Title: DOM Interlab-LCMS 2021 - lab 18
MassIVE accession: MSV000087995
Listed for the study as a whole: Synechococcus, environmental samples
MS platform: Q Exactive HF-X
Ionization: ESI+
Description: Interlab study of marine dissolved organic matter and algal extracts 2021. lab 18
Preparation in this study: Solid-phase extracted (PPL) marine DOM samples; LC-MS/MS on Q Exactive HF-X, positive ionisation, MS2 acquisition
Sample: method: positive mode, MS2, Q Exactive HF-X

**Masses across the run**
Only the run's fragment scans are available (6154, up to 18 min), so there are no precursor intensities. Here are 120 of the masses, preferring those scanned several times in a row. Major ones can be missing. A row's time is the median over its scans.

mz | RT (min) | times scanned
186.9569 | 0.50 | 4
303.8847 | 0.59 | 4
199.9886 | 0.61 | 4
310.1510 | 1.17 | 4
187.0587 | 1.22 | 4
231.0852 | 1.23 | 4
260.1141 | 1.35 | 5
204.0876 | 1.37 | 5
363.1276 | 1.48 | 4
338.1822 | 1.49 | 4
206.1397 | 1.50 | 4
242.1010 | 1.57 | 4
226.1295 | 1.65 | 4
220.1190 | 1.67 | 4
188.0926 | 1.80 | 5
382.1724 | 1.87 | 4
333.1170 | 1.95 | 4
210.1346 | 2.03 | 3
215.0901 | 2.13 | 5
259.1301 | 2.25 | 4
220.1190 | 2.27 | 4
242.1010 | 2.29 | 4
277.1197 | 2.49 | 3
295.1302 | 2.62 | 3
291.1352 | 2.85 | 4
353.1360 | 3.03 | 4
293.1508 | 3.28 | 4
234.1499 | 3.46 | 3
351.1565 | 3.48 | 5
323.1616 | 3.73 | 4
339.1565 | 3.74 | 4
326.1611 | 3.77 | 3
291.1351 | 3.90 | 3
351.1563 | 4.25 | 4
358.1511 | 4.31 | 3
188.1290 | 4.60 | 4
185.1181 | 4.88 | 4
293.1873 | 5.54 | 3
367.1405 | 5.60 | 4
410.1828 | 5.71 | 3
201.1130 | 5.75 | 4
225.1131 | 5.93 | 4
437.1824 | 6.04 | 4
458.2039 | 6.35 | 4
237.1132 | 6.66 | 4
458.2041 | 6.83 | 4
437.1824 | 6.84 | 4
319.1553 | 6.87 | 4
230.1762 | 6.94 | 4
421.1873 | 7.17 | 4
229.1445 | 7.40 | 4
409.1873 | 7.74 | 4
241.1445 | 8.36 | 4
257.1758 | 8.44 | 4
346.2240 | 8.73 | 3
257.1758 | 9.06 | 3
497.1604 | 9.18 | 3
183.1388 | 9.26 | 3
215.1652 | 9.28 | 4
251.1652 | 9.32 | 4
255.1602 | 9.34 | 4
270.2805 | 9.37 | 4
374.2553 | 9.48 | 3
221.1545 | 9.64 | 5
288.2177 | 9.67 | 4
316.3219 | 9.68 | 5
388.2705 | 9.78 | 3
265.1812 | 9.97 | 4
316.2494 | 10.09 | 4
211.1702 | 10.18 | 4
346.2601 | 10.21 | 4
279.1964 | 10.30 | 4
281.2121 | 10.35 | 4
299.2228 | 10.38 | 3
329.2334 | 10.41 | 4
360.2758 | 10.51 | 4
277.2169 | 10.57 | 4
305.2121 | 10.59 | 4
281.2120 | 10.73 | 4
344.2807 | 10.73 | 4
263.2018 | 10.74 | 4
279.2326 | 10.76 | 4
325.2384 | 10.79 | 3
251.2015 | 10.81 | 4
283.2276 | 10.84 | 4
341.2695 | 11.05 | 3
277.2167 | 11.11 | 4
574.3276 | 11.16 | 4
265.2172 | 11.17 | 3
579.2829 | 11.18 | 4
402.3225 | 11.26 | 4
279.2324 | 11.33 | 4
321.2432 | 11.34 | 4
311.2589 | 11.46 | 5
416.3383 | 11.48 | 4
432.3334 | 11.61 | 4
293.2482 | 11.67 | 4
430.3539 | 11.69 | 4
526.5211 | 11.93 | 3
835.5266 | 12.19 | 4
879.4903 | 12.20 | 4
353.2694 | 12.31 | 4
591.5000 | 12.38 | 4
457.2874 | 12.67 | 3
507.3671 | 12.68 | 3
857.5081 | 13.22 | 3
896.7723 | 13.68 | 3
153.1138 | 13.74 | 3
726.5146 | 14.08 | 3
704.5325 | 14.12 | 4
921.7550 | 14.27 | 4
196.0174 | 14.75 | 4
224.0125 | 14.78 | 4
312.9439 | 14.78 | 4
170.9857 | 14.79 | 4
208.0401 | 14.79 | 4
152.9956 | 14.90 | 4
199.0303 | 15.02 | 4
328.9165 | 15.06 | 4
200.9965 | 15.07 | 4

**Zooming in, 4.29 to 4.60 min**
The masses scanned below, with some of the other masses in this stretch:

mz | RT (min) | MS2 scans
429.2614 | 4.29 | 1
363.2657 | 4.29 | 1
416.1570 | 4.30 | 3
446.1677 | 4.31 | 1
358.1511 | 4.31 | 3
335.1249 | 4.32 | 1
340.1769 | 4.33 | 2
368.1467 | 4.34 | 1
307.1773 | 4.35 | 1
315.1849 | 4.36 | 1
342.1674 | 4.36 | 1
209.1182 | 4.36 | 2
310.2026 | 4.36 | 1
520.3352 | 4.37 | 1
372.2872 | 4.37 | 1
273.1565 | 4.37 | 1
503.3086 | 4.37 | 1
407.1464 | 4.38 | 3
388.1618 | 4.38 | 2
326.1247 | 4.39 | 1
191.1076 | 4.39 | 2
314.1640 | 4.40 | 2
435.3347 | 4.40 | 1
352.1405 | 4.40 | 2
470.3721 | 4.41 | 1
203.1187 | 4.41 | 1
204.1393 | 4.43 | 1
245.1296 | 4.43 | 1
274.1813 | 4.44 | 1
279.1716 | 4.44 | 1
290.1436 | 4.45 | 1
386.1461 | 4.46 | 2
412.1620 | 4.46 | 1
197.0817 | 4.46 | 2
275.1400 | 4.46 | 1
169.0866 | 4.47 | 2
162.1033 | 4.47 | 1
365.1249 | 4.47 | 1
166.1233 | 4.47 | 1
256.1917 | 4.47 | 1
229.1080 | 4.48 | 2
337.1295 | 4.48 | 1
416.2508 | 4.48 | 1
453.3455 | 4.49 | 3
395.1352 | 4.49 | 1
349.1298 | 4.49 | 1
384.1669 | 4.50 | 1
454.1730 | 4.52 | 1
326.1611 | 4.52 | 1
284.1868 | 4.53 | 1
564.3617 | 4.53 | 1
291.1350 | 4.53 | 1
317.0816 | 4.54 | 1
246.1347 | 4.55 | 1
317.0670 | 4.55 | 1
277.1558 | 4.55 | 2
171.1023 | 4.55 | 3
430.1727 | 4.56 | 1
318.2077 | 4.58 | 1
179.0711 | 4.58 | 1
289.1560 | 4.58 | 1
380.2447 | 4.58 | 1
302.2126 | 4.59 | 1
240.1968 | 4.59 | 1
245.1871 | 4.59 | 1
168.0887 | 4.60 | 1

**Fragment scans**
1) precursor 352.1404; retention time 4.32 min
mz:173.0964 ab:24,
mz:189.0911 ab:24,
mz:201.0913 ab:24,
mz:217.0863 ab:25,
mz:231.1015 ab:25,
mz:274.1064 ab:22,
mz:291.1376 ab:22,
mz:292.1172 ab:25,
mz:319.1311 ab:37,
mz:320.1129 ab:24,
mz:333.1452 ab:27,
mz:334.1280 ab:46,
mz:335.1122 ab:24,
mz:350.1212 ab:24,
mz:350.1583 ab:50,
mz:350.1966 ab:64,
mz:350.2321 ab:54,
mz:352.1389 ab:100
Tentative composition C17H22NO7+.
Peak assignments: 173.0964 C12H13O+ (C5H9NO6 lost) | 189.0911 C12H13O2+ (C5H9NO5 lost) | 201.0913 C13H13O2+ (C4H9NO5 lost) | 217.0863 C13H13O3+ (C4H9NO4 lost) | 231.1015 C14H15O3+ (C3H7NO4 lost) | 274.1064 C15H16NO4+ (C2H6O3 lost) | 292.1172 C15H18NO5+ (C2H4O2 lost) | 320.1129 C16H18NO6+ (CH4O lost) | 334.1280 C17H20NO6+ (H2O lost) | 335.1122 C17H19O7+ (NH3 lost) | 352.1389 precursor

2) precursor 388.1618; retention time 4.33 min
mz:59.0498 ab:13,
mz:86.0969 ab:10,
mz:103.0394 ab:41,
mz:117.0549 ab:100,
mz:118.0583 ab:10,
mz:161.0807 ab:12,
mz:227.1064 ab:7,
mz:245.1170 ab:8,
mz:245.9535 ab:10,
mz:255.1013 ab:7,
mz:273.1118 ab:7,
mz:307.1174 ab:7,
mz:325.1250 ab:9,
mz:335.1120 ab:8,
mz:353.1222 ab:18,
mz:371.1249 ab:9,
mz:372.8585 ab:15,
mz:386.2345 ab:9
Tentative composition C17H26NO9+.
Peak assignments: 59.0498 C3H7O+ | 86.0969 C5H12N+ | 103.0394 C4H7O3+ | 117.0549 C5H9O3+ | 161.0807 C7H13O4+ | 227.1064 C15H15O2+ | 245.1170 C15H17O3+ | 255.1013 C16H15O3+ | 273.1118 C16H17O4+ | 307.1174 C16H19O6+ | 335.1120 C17H19O7+ (2 H2O + NH3 lost) | 353.1222 C17H21O8+ (H2O + NH3 lost)

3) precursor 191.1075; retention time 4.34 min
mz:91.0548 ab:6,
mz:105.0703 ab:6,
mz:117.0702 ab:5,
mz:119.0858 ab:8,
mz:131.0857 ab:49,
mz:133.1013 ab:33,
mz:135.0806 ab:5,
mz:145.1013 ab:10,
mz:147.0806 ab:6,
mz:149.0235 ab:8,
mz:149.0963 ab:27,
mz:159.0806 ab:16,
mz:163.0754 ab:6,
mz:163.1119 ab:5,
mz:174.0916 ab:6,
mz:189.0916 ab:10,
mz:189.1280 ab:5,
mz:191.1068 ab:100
Ion formula C12H15O2+; adduct and structure open.
Peak assignments: 91.0548 C7H7+ (C5H8O2 lost) | 105.0703 C8H9+ (C4H6O2 lost) | 117.0702 C9H9+ (C3H6O2 lost) | 119.0858 C9H11+ (C3H4O2 lost) | 131.0857 C10H11+ (C2H4O2 lost) | 133.1013 C10H13+ (C2H2O2 lost) | 135.0806 C9H11O+ (C3H4O lost) | 145.1013 C11H13+ (CH2O2 lost) | 147.0806 C10H11O+ (C2H4O lost) | 149.0963 C10H13O+ (C2H2O lost) | 159.0806 C11H11O+ (CH4O lost) | 163.0754 C10H11O2+ (C2H4 lost) | 163.1119 C11H15O+ (CO lost) | 191.1068 precursor

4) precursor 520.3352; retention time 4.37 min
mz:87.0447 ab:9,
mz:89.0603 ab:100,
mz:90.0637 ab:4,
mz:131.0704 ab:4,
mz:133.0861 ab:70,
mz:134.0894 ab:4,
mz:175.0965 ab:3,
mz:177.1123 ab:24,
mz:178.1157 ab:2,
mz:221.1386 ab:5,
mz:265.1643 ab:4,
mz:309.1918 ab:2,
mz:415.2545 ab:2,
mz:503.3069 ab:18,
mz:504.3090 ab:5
Level 2: undecaethylene glycol | C22H46O12 | [M+NH4]+ | OCCOCCOCCOCCOCCOCCOCCOCCOCCOCCOCCO.
Peak assignments: 87.0447 C4H7O2+ | 89.0603 C4H9O2+ (piece *CCOCCO) | 131.0704 C6H11O3+ | 133.0861 C6H13O3+ (piece *CCOCCOCCO) | 175.0965 C8H15O4+ | 177.1123 C8H17O4+ (piece *CCOCCOCCOCCO) | 221.1386 C10H21O5+ (piece *CCOCCOCCOCCOCCO) | 503.3069 C22H47O12+ (NH3 lost)

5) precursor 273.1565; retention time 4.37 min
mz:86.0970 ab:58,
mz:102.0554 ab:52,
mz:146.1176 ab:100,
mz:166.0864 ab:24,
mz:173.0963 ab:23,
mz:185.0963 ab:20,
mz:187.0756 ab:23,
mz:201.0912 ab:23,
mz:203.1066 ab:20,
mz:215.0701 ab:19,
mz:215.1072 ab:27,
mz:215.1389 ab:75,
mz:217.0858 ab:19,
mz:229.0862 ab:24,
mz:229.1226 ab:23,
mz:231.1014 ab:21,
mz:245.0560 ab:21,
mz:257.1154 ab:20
Fragments with one fitting formula: 102.0554 C4H8NO2+, 86.0970 C5H12N+. Possible markers: 86.0970 (leucine or isoleucine immonium). Tentative formulas, best first: C11H21N4O4+, score 0.12. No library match.

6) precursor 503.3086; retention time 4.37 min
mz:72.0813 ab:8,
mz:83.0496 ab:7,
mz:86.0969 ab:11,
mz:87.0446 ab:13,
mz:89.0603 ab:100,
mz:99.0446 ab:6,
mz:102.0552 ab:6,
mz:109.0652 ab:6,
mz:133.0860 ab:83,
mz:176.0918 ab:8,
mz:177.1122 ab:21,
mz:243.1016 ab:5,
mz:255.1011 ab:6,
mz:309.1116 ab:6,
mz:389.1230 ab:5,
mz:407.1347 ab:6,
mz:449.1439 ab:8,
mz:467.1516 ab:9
Appears at about the same time as scan 4, and together they fit one molecule, C22H46O12, as [M+NH4]+ there and [M+H]+ here. Going by this scan only: Fragments with one fitting formula: 109.0652 C7H9O+, 102.0552 C4H8NO2+, 99.0446 C5H7O2+, 89.0603 C4H9O2+, 87.0446 C4H7O2+, 86.0969 C5H12N+, 83.0496 C5H7O+, 72.0813 C4H10N+. Possible markers: 89.0603 (polyethylene glycol unit). No formula scored well. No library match.

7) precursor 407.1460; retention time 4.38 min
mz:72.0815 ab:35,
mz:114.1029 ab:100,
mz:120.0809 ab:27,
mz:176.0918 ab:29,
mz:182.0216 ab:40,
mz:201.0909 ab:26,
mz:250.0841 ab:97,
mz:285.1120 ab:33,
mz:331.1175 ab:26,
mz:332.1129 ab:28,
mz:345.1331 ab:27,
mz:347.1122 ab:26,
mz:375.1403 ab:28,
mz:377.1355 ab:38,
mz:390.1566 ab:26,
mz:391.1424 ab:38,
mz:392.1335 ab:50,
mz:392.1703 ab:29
Precursor loses CH2O to 377.1355, C2H5NO2 to 332.1129. Fragments with one fitting formula: 120.0809 C8H10N+, 72.0815 C4H10N+. Possible markers: 120.0809 (phenylalanine immonium). No formula scored well. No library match.

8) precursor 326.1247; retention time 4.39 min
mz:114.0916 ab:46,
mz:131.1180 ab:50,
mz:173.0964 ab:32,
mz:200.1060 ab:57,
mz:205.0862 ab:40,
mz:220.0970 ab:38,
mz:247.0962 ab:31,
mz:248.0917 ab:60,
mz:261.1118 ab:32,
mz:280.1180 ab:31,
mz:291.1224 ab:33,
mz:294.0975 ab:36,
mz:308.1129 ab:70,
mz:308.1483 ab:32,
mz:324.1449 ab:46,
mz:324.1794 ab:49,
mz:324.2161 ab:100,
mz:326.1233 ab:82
Tentative composition C15H20NO7+.
Candidates for C15H19NO7 [M+H]+, with the chance of each: methyl 2-acetyl-3-(3,4-dimethoxyphenyl)-4-nitrobutanoate, COC(=O)C(C(C)=O)C(C[N+](=O)[O-])c1ccc(OC)c(OC)c1: 0.19 | not listed: 0.81
Peak assignments: 114.0916 C6H12NO+ | 173.0964 C12H13O+ (C3H7NO6 lost) | 205.0862 C12H13O3+ (C3H7NO4 lost) | 220.0970 C12H14NO3+ (C3H6O4 lost) | 247.0962 C14H15O4+ (CH5NO3 lost) | 248.0917 C13H14NO4+ (C2H6O3 lost) | 280.1180 C14H18NO5+ (CH2O2 lost) | 294.0975 C14H16NO6+ (CH4O lost) | 308.1129 C15H18NO6+ (H2O lost) | 326.1233 precursor

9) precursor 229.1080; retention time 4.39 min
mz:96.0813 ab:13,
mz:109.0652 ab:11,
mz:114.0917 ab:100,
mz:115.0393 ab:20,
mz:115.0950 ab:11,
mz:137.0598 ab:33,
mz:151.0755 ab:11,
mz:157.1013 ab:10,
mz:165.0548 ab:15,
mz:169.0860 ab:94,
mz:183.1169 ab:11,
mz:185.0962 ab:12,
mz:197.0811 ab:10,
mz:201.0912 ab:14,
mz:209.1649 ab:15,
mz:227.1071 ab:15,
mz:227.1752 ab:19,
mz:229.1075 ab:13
Ion C11H17O5+, likely [M+H]+ of C11H16O5; structure open.

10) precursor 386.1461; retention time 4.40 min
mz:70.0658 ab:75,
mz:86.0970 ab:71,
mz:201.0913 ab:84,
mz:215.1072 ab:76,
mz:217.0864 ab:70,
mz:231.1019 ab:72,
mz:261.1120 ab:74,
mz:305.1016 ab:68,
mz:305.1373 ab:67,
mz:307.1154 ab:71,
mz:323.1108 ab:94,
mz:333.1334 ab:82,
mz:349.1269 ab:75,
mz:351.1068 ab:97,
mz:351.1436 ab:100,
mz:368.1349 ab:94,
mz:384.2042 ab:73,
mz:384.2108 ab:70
Tentative composition C17H24NO9+.
Peak assignments: 201.0913 C13H13O2+ (C4H11NO7 lost) | 215.1072 C14H15O2+ (C3H9NO7 lost) | 217.0864 C13H13O3+ (C4H11NO6 lost) | 231.1019 C14H15O3+ (C3H9NO6 lost) | 261.1120 C15H17O4+ (C2H7NO5 lost) | 305.1016 C16H17O6+ | 351.1068 C17H19O8+ (H2O + NH3 lost) | 368.1349 C17H22NO8+ (H2O lost)

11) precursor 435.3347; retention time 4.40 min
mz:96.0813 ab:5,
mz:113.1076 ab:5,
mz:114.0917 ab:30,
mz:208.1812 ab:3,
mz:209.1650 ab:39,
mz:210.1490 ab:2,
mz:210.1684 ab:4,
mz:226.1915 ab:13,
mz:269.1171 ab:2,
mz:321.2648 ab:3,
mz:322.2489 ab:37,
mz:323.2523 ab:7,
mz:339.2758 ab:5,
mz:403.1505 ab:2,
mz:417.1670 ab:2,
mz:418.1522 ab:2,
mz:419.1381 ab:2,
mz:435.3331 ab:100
Tentative composition C24H43N4O3+.
Peak assignments: 96.0813 C6H10N+ | 113.1076 C6H13N2+ | 114.0917 C6H12NO+ | 208.1812 C12H22N3+ | 209.1650 C12H21N2O+ | 210.1490 C12H20NO2+ | 226.1915 C12H24N3O+ | 321.2648 C18H33N4O+ (C6H10O2 lost) | 322.2489 C18H32N3O2+ (C6H11NO lost) | 339.2758 C18H35N4O2+ (C6H8O lost) | 435.3331 precursor

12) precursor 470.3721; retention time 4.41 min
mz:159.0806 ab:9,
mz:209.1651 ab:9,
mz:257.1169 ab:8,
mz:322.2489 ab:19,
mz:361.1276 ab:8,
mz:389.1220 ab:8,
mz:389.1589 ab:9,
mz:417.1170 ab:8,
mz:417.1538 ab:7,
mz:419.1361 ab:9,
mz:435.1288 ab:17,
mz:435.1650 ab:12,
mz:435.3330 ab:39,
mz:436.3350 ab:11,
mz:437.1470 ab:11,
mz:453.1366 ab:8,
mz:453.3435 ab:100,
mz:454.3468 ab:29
Ion formula C24H48N5O4+; adduct and structure open. Another ion of the same compound would help confirm this.
Peak assignments: 159.0806 C11H11O+ | 209.1651 C12H21N2O+ | 257.1169 C16H17O3+ | 322.2489 C18H32N3O2+ (C6H16N2O2 lost) | 435.3330 C24H43N4O3+ (H2O + NH3 lost) | 453.3435 C24H45N4O4+ (NH3 lost)

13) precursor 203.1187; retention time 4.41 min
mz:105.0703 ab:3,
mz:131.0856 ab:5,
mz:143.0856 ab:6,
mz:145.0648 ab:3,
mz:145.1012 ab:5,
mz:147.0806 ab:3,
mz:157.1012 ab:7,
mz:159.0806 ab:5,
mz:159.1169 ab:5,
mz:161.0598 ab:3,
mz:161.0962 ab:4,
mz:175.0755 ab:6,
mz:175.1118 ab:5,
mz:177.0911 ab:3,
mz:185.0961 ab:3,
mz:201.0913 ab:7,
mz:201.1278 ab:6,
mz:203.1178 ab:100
Ion formula C12H15N2O+; adduct and structure open.

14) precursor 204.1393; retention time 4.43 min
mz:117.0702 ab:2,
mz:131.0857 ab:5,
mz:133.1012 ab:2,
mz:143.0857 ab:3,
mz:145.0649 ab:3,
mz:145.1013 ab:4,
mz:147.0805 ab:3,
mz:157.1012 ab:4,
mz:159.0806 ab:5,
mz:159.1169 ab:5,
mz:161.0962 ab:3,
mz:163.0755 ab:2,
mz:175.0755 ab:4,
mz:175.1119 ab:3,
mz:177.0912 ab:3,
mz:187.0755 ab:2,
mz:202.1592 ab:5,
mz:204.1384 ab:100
Ion C13H18NO+, likely [M+H]+ of C13H17NO; structure open.
Peak assignments: 117.0702 C9H9+ (C4H9NO lost) | 131.0857 C10H11+ (C3H7NO lost) | 133.1012 C10H13+ (C3H5NO lost) | 143.0857 C11H11+ (C2H7NO lost) | 145.0649 C10H9O+ (C3H9N lost) | 145.1013 C11H13+ (C2H5NO lost) | 147.0805 C10H11O+ (C3H7N lost) | 157.1012 C12H13+ (CH5NO lost) | 159.0806 C11H11O+ (C2H7N lost) | 159.1169 C12H15+ (CH3NO lost) | 161.0962 C11H13O+ (C2H5N lost) | 175.1119 C12H15O+ (CH3N lost) | 204.1384 precursor

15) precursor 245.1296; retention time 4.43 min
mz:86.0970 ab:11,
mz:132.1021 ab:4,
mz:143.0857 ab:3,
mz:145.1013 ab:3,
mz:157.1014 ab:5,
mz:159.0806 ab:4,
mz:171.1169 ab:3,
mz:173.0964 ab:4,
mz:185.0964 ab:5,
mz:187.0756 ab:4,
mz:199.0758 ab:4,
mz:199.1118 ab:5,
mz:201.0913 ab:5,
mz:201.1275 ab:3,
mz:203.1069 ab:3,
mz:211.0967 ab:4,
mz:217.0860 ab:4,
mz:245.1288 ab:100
Ion formula C14H17N2O2+; adduct and structure open.
Peak assignments: 86.0970 C5H12N+ (C9H5NO2 lost) | 143.0857 C11H11+ (C3H6N2O2 lost) | 145.1013 C11H13+ (C3H4N2O2 lost) | 157.1014 C12H13+ (C2H4N2O2 lost) | 159.0806 C11H11O+ (C3H6N2O lost) | 171.1169 C13H15+ (CH2N2O2 lost) | 173.0964 C12H13O+ (C2H4N2O lost) | 185.0964 C13H13O+ (CH4N2O lost) | 187.0756 C12H11O2+ (C2H6N2 lost) | 199.0758 C13H11O2+ (CH6N2 lost) | 201.0913 C13H13O2+ (CH4N2 lost) | 203.1069 C13H15O2+ (CH2N2 lost) | 245.1288 precursor

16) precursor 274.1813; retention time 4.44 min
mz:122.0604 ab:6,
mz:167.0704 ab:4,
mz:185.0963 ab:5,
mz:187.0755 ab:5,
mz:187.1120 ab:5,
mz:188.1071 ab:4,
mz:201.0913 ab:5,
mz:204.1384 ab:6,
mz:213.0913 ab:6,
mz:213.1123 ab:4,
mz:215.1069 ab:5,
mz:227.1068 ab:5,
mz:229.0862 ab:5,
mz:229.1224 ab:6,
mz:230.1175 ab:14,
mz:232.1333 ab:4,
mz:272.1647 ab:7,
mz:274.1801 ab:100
Tentative composition C17H24NO2+.
Candidates, with the chance of each: Cc1c2c(c(C3(CN)CC3)c3c1OC(C)C3)OC(C)C2 as [M+H]+: 0.04 | 7-hydroxy-4-methyl-9a-propyl-2,9-dihydro-1H-fluoren-3-one, CCCC12CCC(=O)C(C)=C1c1ccc(O)cc1C2 as [M+NH4]+: 0.04 | CC(C)C(=O)NCCC1CCc2ccc3c(c21)CCO3 as [M+H]+: 0.03 | not listed: 0.89
Peak assignments: 122.0604 C7H8NO+ (C10H16O lost) | 185.0963 C13H13O+ (C4H11NO lost) | 187.0755 C12H11O2+ (C5H13N lost) | 187.1120 C13H15O+ (C4H9NO lost) | 188.1071 C12H14NO+ (C5H10O lost) | 201.0913 C13H13O2+ (C4H11N lost) | 204.1384 C13H18NO+ (C4H6O lost) | 215.1069 C14H15O2+ (C3H9N lost) | 229.1224 C15H17O2+ (C2H7N lost) | 230.1175 C14H16NO2+ (C3H8 lost) | 232.1333 C14H18NO2+ (C3H6 lost) | 274.1801 precursor

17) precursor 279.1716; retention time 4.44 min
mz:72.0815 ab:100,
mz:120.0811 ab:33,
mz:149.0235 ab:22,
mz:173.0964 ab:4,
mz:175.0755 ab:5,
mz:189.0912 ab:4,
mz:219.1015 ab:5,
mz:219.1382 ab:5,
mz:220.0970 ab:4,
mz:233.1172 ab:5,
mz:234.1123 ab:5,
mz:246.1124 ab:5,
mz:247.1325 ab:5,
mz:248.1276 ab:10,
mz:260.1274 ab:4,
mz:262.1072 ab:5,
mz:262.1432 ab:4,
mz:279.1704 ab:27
Ion C15H23N2O3+, likely [M+H]+ of C15H22N2O3; structure open.
Peak assignments: 72.0815 C4H10N+ | 120.0811 C8H10N+ (C7H13NO3 lost) | 149.0235 C8H5O3+ (C7H18N2 lost) | 173.0964 C12H13O+ (C3H10N2O2 lost) | 175.0755 C11H11O2+ (C4H12N2O lost) | 189.0912 C12H13O2+ (C3H10N2O lost) | 219.1015 C13H15O3+ (C2H8N2 lost) | 219.1382 C14H19O2+ (CH4N2O lost) | 220.0970 C12H14NO3+ (C3H9N lost) | 233.1172 C14H17O3+ (CH6N2 lost) | 234.1123 C13H16NO3+ (C2H7N lost) | 248.1276 C14H18NO3+ (CH5N lost) | 262.1432 C15H20NO3+ (NH3 lost) | 279.1704 precursor

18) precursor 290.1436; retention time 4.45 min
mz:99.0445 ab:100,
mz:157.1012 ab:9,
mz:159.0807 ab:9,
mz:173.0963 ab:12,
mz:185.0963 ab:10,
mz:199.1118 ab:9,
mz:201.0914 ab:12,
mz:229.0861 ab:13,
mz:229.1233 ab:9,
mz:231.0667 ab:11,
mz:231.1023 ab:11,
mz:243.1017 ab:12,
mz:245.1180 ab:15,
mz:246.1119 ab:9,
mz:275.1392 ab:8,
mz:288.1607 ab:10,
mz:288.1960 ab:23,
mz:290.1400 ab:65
Fragments with one fitting formula: 157.1012 C12H13+, 99.0445 C5H7O2+. No formula scored well. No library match.

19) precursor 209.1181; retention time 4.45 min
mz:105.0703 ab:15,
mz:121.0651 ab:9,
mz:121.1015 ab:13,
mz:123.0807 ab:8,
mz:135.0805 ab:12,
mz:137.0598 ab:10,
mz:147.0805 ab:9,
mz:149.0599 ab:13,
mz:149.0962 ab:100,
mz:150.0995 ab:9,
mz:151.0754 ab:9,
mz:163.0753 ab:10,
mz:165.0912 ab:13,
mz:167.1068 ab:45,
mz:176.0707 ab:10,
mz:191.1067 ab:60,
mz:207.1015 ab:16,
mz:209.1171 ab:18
Ion formula C12H17O3+; adduct and structure open.
Peak assignments: 105.0703 C8H9+ (C4H8O3 lost) | 121.0651 C8H9O+ (C4H8O2 lost) | 123.0807 C8H11O+ (C4H6O2 lost) | 135.0805 C9H11O+ (C3H6O2 lost) | 137.0598 C8H9O2+ (C4H8O lost) | 147.0805 C10H11O+ (C2H6O2 lost) | 149.0599 C9H9O2+ (C3H8O lost) | 149.0962 C10H13O+ (C2H4O2 lost) | 151.0754 C9H11O2+ (C3H6O lost) | 163.0753 C10H11O2+ (C2H6O lost) | 165.0912 C10H13O2+ (C2H4O lost) | 167.1068 C10H15O2+ (C2H2O lost) | 191.1067 C12H15O2+ (H2O lost) | 209.1171 precursor

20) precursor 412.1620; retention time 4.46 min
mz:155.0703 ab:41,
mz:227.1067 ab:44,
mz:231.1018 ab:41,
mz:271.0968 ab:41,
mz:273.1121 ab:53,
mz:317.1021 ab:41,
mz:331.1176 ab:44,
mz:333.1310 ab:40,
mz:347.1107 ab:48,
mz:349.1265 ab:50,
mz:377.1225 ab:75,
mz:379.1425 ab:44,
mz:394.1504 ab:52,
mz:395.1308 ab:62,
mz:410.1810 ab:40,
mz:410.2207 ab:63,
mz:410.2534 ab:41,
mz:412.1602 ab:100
Tentative composition C19H26NO9+.
Peak assignments: 155.0703 C8H11O3+ | 227.1067 C15H15O2+ (C4H11NO7 lost) | 231.1018 C14H15O3+ (C5H11NO6 lost) | 271.0968 C16H15O4+ | 273.1121 C16H17O4+ (C3H9NO5 lost) | 317.1021 C17H17O6+ | 331.1176 C18H19O6+ | 377.1225 C19H21O8+ (H2O + NH3 lost) | 394.1504 C19H24NO8+ (H2O lost) | 412.1602 precursor

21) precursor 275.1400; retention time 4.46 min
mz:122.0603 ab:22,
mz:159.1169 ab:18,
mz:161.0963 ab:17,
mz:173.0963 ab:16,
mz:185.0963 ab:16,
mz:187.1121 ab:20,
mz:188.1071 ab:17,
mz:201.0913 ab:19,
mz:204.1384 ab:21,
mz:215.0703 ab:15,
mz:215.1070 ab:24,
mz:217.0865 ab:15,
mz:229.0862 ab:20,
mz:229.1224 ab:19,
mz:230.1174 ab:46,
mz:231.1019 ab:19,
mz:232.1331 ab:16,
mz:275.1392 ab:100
Tentative composition C15H19N2O3+.
Peak assignments: 122.0603 C7H8NO+ (C8H11NO2 lost) | 159.1169 C12H15+ (C3H4N2O3 lost) | 161.0963 C11H13O+ (C4H6N2O2 lost) | 173.0963 C12H13O+ (C3H6N2O2 lost) | 185.0963 C13H13O+ (C2H6N2O2 lost) | 187.1121 C13H15O+ (C2H4N2O2 lost) | 188.1071 C12H14NO+ (C3H5NO2 lost) | 201.0913 C13H13O2+ (C2H6N2O lost) | 204.1384 C13H18NO+ (C2HNO2 lost) | 215.0703 C13H11O3+ (C2H8N2 lost) | 215.1070 C14H15O2+ (CH4N2O lost) | 217.0865 C13H13O3+ (C2H6N2 lost) | 229.0862 C14H13O3+ (CH6N2 lost) | 230.1174 C14H16NO2+ (CH3NO lost) | 231.1019 C14H15O3+ (CH4N2 lost) | 232.1331 C14H18NO2+ (HNCO lost) | 275.1392 precursor

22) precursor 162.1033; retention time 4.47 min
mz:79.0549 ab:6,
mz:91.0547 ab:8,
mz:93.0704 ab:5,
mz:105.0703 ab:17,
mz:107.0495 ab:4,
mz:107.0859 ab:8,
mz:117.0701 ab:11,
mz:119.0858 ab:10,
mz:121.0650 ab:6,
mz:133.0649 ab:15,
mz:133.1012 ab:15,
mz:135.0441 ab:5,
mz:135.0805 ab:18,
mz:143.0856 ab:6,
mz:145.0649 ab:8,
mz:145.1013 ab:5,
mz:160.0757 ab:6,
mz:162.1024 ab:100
Tentative composition C9H12N3+. This spectrum alone may not be enough to confirm it.

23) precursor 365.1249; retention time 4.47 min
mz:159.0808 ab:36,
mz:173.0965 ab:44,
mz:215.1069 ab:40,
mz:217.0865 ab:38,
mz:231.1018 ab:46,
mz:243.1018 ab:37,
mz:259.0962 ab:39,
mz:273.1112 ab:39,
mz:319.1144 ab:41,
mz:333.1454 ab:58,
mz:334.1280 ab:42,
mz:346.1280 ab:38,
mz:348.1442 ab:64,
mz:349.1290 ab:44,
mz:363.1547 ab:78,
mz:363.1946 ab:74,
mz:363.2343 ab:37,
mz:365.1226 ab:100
Ion C18H21O8+, likely [M+H]+ of C18H20O8; structure open.
Peak assignments: 159.0808 C11H11O+ | 173.0965 C12H13O+ (C6H8O7 lost) | 215.1069 C14H15O2+ (C4H6O6 lost) | 217.0865 C13H13O3+ (C5H8O5 lost) | 231.1018 C14H15O3+ (C4H6O5 lost) | 243.1018 C15H15O3+ (C3H6O5 lost) | 259.0962 C15H15O4+ (C3H6O4 lost) | 273.1112 C16H17O4+ (C2H4O4 lost) | 365.1226 precursor

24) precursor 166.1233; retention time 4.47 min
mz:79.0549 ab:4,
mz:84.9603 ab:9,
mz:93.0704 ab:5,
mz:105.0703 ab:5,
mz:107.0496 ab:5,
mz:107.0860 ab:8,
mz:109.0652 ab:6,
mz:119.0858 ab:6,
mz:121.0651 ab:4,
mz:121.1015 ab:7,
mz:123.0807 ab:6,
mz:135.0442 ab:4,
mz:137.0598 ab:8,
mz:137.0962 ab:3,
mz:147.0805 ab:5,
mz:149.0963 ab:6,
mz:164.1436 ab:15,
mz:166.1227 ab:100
Tentative composition C10H16NO+.
Peak assignments: 79.0549 C6H7+ (C4H9NO lost) | 93.0704 C7H9+ (C3H7NO lost) | 105.0703 C8H9+ (C2H7NO lost) | 107.0496 C7H7O+ (C3H9N lost) | 107.0860 C8H11+ (C2H5NO lost) | 109.0652 C7H9O+ (C3H7N lost) | 119.0858 C9H11+ (CH5NO lost) | 121.0651 C8H9O+ (C2H7N lost) | 123.0807 C8H11O+ (C2H5N lost) | 137.0962 C9H13O+ (CH3N lost) | 149.0963 C10H13O+ (NH3 lost) | 166.1227 precursor

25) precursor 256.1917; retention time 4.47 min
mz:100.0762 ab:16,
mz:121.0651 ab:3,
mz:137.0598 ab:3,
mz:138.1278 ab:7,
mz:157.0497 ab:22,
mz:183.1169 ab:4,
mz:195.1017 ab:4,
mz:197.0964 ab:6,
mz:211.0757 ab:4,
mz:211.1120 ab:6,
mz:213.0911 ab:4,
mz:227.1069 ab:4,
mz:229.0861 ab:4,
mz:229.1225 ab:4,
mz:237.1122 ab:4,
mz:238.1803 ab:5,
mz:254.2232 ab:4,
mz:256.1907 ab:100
Tentative composition C14H26NO3+. A better scan would help confirm this.

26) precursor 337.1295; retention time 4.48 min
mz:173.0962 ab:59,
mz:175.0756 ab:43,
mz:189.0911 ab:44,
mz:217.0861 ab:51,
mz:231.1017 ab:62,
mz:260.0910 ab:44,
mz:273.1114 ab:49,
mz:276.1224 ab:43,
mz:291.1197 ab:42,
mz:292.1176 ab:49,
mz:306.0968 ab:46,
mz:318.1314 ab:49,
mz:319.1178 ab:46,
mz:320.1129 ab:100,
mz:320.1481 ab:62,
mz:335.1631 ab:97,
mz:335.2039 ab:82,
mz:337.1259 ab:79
Ion C17H21O7+, likely [M+H]+ of C17H20O7; structure open.
Peak assignments: 173.0962 C12H13O+ (C5H8O6 lost) | 175.0756 C11H11O2+ (C6H10O5 lost) | 189.0911 C12H13O2+ (C5H8O5 lost) | 217.0861 C13H13O3+ (C4H8O4 lost) | 231.1017 C14H15O3+ (C3H6O4 lost) | 260.0910 C11H16O7+• | 273.1114 C16H17O4+ (CH2O2 + H2O lost) | 319.1178 C17H19O6+ (H2O lost) | 337.1259 precursor

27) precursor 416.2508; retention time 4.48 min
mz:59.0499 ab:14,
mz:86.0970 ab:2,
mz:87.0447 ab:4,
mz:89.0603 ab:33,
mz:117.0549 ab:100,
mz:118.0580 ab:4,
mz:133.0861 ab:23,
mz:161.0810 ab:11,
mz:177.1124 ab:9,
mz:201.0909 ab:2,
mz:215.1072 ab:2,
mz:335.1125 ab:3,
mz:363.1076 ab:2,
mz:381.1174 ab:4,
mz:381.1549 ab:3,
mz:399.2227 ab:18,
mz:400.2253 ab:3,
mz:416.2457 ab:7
[M+NH4]+ of C17H34O10; best candidate, uncertain: COC(=O)COCCOCCOCCOCCOCCOCCOCCO. Likely class: Carboxylic acids and derivatives.
Candidates for C17H34O10 [M+NH4]+, with the chance of each: COC(=O)COCCOCCOCCOCCOCCOCCOCCO: 0.67 | O=C(O)CCOCCOCCOCCOCCOCCOCCOCCO: 0.04 | not listed: 0.29
Peak assignments: 59.0499 C3H7O+ | 89.0603 C4H9O2+ | 117.0549 C5H9O3+ | 133.0861 C6H13O3+ | 161.0810 C7H13O4+ | 177.1124 C8H17O4+ | 399.2227 C17H35O10+ (NH3 lost) | 416.2457 precursor

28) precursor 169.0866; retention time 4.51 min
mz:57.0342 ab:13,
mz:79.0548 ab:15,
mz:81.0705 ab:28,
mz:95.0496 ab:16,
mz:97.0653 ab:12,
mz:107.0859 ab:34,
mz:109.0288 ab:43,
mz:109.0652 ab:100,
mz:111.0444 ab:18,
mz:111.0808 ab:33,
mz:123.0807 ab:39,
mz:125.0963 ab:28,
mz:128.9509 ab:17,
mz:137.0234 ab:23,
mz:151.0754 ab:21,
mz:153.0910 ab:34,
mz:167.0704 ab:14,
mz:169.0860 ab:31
Ion formula C9H13O3+; adduct and structure open.
Peak assignments: 57.0342 C3H5O+ (C6H8O2 lost) | 79.0548 C6H7+ (C3H6O3 lost) | 81.0705 C6H9+ (C3H4O3 lost) | 95.0496 C6H7O+ (C3H6O2 lost) | 97.0653 C6H9O+ (C3H4O2 lost) | 107.0859 C8H11+ (CH2O3 lost) | 109.0288 C6H5O2+ (C3H8O lost) | 109.0652 C7H9O+ (C2H4O2 lost) | 111.0444 C6H7O2+ (C3H6O lost) | 111.0808 C7H11O+ (C2H2O2 lost) | 123.0807 C8H11O+ (CH2O2 lost) | 125.0963 C8H13O+ (CO2 lost) | 151.0754 C9H11O2+ (H2O lost) | 169.0860 precursor

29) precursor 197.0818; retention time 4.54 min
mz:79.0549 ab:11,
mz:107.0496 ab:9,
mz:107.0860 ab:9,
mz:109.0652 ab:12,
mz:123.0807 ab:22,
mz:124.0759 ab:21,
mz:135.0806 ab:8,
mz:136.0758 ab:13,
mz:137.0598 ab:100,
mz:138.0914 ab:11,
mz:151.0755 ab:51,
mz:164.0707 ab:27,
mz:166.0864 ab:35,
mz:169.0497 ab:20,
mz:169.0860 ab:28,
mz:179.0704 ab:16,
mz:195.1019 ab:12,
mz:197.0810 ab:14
Ion formula C10H13O4+; adduct and structure open.
Peak assignments: 79.0549 C6H7+ (C4H6O4 lost) | 107.0496 C7H7O+ (C3H6O3 lost) | 107.0860 C8H11+ (C2H2O4 lost) | 109.0652 C7H9O+ (C3H4O3 lost) | 123.0807 C8H11O+ (C2H2O3 lost) | 135.0806 C9H11O+ (CH2O3 lost) | 137.0598 C8H9O2+ (C2H4O2 lost) | 151.0755 C9H11O2+ (CH2O2 lost) | 169.0497 C8H9O4+ (C2H4 lost) | 169.0860 C9H13O3+ (CO lost) | 179.0704 C10H11O3+ (H2O lost) | 197.0810 precursor

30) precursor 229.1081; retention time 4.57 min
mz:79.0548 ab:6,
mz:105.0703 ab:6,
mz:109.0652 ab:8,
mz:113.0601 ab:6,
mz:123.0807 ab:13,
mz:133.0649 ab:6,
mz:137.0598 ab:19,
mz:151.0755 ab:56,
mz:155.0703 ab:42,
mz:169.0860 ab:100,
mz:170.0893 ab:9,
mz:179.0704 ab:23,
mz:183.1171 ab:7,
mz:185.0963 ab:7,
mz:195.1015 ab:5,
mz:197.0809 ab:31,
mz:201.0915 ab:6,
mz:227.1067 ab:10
Ion C11H17O5+, likely [M+H]+ of C11H16O5; structure open.
Peak assignments: 79.0548 C6H7+ (C5H10O5 lost) | 105.0703 C8H9+ (C3H8O5 lost) | 109.0652 C7H9O+ (C4H8O4 lost) | 113.0601 C6H9O2+ (C5H8O3 lost) | 123.0807 C8H11O+ (C3H6O4 lost) | 133.0649 C9H9O+ | 137.0598 C8H9O2+ (C3H8O3 lost) | 151.0755 C9H11O2+ (C2H6O3 lost) | 155.0703 C8H11O3+ (C3H6O2 lost) | 169.0860 C9H13O3+ (C2H4O2 lost) | 179.0704 C10H11O3+ | 197.0809 C10H13O4+ (CH4O lost)

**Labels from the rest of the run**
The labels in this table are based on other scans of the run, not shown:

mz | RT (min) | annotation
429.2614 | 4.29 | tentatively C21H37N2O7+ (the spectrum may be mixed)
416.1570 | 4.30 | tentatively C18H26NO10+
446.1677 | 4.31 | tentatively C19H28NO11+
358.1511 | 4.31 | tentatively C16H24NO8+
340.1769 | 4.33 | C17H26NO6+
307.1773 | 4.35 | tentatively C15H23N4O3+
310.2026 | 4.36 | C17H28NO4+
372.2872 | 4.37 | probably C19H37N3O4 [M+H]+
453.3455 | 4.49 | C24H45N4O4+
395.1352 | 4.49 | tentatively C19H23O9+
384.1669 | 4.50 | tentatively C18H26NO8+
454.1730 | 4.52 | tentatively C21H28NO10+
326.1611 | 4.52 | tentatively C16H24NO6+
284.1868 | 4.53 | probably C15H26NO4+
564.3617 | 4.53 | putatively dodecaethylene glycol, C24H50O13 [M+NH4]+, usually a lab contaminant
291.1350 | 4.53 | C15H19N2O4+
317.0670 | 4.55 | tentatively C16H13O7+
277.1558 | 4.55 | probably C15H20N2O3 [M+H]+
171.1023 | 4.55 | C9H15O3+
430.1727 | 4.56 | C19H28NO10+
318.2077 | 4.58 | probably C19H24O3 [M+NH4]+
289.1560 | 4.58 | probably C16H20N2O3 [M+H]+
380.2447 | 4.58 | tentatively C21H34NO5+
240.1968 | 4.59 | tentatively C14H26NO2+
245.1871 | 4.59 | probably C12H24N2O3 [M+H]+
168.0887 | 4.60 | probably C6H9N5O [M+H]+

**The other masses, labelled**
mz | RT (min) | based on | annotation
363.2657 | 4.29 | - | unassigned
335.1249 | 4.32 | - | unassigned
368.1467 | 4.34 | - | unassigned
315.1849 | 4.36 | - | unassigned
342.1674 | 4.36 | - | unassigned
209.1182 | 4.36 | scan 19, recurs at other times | C12H17O3+ (perhaps background, or a peak's tail)
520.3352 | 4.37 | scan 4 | putatively undecaethylene glycol, C22H46O12 [M+NH4]+, usually a lab contaminant
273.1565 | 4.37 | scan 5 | unassigned
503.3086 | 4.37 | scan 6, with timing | probably [M+H]+ of the molecule that gives 520.3352 (putatively undecaethylene glycol), usually a lab contaminant
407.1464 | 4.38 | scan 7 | unassigned
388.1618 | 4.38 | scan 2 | tentatively C17H26NO9+
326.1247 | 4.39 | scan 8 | tentatively C15H20NO7+
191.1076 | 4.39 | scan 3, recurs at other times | C12H15O2+ (perhaps background, or a peak's tail)
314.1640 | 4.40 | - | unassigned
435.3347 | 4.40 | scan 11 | tentatively C24H43N4O3+
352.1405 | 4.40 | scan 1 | tentatively C17H22NO7+
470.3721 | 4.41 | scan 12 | probably C24H48N5O4+
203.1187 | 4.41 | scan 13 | probably C12H15N2O+
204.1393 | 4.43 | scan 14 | probably C13H17NO [M+H]+
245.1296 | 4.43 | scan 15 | C14H17N2O2+
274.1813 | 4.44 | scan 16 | tentatively C17H24NO2+
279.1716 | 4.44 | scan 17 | probably C15H22N2O3 [M+H]+
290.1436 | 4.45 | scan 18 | unassigned
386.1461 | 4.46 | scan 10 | tentatively C17H24NO9+
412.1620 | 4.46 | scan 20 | tentatively C19H26NO9+
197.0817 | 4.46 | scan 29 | C10H13O4+
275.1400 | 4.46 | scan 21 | tentatively C15H19N2O3+
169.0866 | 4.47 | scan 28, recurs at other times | C9H13O3+ (perhaps background, or a peak's tail)
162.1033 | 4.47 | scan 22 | tentatively C9H12N3+
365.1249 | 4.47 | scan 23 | probably C18H20O8 [M+H]+
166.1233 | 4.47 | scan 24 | tentatively C10H16NO+
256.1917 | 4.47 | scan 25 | tentatively C14H26NO3+
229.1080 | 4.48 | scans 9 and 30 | probably C11H16O5 [M+H]+
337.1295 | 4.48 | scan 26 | probably C17H20O7 [M+H]+
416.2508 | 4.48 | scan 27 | tentatively COC(=O)COCCOCCOCCOCCOCCOCCOCCO, C17H34O10 [M+NH4]+, usually a lab contaminant
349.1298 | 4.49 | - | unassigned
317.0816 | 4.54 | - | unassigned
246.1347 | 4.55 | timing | probably [M+NH4]+ of the molecule that gives 229.1080 (C11H16O5)
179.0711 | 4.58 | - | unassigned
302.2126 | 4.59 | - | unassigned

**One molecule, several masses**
- At 4.37 min, 2 masses probably come from one molecule, putatively undecaethylene glycol (C22H46O12), usually a lab contaminant: 520.3352 [M+NH4]+ and 503.3086 [M+H]+.
- At 4.48 min, 2 masses probably come from one molecule, C11H16O5: 229.1080 [M+H]+ and 246.1347 [M+NH4]+.